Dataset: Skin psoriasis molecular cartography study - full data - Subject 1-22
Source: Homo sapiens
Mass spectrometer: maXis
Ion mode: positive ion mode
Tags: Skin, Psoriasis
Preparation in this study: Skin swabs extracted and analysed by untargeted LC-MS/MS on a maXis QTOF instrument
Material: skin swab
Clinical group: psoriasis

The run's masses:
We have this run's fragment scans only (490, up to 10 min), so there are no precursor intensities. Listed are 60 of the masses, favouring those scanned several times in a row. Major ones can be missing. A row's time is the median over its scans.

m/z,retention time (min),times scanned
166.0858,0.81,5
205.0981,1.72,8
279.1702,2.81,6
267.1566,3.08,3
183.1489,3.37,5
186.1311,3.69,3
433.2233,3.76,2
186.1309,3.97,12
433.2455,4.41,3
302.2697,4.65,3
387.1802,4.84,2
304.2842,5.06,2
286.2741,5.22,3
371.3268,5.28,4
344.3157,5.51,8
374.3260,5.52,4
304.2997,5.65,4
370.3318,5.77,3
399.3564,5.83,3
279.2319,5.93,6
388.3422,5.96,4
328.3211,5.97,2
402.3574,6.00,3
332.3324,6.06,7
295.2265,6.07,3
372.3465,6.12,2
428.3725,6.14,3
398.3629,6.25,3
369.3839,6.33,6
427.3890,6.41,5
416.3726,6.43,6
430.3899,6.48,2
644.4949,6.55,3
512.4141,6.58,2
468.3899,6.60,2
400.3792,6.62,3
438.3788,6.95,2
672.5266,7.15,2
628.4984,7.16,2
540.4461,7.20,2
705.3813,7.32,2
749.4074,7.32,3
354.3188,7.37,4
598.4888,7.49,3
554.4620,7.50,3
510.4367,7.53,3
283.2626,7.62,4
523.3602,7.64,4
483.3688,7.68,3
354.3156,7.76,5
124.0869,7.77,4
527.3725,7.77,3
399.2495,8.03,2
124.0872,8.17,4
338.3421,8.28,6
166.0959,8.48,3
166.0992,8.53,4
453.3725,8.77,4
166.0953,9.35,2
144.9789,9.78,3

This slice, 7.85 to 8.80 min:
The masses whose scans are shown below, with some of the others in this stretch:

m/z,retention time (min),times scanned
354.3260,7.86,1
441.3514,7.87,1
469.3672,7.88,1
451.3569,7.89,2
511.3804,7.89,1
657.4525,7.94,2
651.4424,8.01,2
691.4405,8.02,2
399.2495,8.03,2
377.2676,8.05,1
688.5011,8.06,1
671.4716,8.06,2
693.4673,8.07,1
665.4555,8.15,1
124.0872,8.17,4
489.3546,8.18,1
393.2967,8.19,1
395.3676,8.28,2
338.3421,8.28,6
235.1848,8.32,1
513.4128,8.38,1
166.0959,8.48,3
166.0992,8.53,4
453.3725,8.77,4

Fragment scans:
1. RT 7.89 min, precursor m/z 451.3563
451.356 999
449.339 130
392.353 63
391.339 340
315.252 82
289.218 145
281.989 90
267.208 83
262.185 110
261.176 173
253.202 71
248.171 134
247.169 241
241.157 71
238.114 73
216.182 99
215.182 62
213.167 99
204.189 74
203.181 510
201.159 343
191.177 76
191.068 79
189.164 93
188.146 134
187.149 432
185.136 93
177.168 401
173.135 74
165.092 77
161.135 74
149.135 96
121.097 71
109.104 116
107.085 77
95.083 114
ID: Ion formula C31H47O2+; adduct and structure open.

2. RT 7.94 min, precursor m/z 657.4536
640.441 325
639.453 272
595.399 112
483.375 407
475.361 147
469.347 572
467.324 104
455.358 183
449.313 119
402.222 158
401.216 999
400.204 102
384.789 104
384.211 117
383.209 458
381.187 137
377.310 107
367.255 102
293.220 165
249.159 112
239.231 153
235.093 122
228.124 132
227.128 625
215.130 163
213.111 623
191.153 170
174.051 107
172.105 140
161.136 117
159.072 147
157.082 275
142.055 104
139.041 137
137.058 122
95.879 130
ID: Ion formula C36H65O10+; adduct and structure open. This scan alone may not settle the call.

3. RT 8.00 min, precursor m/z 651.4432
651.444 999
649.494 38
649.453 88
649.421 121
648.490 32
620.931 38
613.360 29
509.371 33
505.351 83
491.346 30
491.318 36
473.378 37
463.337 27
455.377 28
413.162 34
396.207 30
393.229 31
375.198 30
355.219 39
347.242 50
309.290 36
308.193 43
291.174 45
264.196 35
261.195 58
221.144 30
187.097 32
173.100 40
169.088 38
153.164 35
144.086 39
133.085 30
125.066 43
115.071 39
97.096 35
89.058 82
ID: Tentative composition C35H64NaO9+. This ion alone may not settle the call.

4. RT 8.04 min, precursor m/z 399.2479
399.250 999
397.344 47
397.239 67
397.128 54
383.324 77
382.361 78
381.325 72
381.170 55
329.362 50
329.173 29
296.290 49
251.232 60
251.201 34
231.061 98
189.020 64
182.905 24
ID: Tentative composition C23H36NaO4+. This scan alone may not settle the call.

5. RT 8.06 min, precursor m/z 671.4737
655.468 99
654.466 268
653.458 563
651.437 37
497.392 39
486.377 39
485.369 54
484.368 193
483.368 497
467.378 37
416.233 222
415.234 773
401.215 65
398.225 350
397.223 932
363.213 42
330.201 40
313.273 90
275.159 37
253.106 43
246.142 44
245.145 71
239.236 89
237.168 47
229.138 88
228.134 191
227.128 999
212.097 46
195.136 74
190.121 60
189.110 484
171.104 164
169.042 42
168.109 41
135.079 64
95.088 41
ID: Tentative composition C37H67O10+.
Annotated peaks:
  135.079 C9H11O+
  227.128 C12H19O4+
  237.168 C11H25O5+
  239.236 C16H31O+
  253.106 C13H17O5+
  313.273 C19H37O3+
  363.213 C28H27+
  397.223 C21H33O7+
  401.215 C20H33O8+
  415.234 C21H35O8+
  483.368 C28H51O6+ loss of C9H16O4
  653.458 C37H65O9+ loss of H2O
  654.466 C37H66O9+•

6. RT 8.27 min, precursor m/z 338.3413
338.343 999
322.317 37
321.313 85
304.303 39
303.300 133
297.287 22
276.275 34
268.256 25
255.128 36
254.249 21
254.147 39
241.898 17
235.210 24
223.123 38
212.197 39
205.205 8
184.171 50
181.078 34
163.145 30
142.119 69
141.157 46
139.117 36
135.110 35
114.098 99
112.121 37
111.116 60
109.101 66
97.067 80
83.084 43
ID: Tentative composition C22H44NO+.

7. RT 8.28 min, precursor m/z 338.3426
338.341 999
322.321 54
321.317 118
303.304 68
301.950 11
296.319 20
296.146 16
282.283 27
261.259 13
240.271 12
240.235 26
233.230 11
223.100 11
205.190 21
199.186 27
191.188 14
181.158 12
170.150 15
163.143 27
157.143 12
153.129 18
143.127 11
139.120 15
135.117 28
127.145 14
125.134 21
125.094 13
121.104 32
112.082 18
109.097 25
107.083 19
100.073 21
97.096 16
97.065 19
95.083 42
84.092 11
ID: Ion formula C22H44NO+; adduct and structure open.

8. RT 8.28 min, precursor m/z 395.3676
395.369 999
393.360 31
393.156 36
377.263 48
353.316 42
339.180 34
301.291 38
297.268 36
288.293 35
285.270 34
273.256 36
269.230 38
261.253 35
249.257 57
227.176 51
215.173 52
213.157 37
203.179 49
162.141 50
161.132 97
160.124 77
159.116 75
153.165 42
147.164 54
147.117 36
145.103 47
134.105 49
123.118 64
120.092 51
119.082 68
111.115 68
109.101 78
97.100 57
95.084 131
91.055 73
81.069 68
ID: Ion formula C29H47+; adduct and structure open. This scan alone may not settle the call. Estimated probability 0.91.
Possible structures (probability):
  CCC(C=CC1CC23CCC4C(CC=C5CC(C)CCC54C)C2CCC13)C(C)C as [M+H]+ 4%
  CC(C=CC1CCCCC1)C1CCC2C3CC=C4CCCCC4(C)C3CCC12C as [M+H]+ 4%
  CCC(C=CC(C)C1CCC2C3CC=C4C=CCCC4(C)C3CCC12C)C(C)C as [M+H]+ 4%
  Ikshusterol, CCC(CCC(C)C1CCC2C3C(O)C=C4CC(O)CCC4(C)C3CCC12C)C(C)C as [M+H-2H2O]+ 3%
  none of these 85%
Annotated peaks:
  81.069 C6H9+
  91.055 C7H7+
  95.084 C7H11+
  97.100 C7H13+
  109.101 C8H13+
  123.118 C9H15+
  147.117 C11H15+
  153.165 C11H21+
  159.116 C12H15+
  160.124 C12H16+•
  161.132 C12H17+
  162.141 C12H18+•
  203.179 C15H23+ loss of C14H24
  249.257 C18H33+ loss of C11H14
  273.256 C20H33+ loss of C9H14
  395.369 C29H47+ precursor

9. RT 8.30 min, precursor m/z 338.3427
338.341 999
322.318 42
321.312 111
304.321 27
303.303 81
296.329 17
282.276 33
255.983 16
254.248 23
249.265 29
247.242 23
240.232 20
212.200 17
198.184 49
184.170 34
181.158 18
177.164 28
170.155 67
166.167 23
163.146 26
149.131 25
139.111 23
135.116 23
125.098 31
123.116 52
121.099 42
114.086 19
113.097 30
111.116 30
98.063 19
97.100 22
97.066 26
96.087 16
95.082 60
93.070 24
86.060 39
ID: Ion formula C22H44NO+; adduct and structure open. This scan alone may not settle the call.

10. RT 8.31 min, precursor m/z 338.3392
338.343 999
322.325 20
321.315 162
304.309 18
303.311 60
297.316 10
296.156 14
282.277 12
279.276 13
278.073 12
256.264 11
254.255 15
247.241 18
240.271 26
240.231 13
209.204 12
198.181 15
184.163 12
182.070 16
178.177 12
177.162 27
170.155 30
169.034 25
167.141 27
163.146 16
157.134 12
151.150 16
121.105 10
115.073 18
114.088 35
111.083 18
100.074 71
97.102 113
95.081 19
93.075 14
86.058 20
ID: Ion formula C22H44NO+; adduct and structure open. This scan alone may not settle the call.

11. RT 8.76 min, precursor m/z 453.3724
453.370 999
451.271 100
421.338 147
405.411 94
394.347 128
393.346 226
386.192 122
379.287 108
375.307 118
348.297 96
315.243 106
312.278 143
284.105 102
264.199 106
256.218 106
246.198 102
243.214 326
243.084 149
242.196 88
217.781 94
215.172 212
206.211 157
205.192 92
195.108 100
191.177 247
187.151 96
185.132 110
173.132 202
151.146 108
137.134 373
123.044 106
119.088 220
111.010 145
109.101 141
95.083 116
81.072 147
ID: Tentative composition C31H49O2+. Much of the strong signal is not assigned to this ion.

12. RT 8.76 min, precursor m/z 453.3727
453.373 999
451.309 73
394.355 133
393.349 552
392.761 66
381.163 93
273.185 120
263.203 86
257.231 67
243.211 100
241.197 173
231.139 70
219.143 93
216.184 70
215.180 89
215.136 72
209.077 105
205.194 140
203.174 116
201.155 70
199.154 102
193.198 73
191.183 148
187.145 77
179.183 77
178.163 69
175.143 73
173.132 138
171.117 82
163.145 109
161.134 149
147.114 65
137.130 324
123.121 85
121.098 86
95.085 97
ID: Ion formula C31H49O2+; adduct and structure open.

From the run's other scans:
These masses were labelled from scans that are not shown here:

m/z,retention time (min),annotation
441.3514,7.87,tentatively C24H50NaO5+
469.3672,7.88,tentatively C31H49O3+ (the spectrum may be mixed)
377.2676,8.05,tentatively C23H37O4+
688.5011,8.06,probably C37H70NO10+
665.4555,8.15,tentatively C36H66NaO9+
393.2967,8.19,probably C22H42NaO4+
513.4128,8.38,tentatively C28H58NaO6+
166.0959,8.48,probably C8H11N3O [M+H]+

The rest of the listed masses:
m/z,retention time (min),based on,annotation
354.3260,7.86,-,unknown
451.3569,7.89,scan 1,probably C31H47O2+
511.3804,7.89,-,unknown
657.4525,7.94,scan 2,probably C36H65O10+
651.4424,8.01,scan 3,tentatively C35H64NaO9+
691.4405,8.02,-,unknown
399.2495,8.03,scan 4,tentatively C23H36NaO4+
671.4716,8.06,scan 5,tentatively C37H67O10+
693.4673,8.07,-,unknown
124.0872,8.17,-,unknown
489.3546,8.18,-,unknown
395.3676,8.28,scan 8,probably C29H47+
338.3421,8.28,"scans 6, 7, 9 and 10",tentatively C22H44NO+
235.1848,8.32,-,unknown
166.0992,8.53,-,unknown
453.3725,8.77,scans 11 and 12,tentatively C31H49O2+ (the spectrum may be mixed)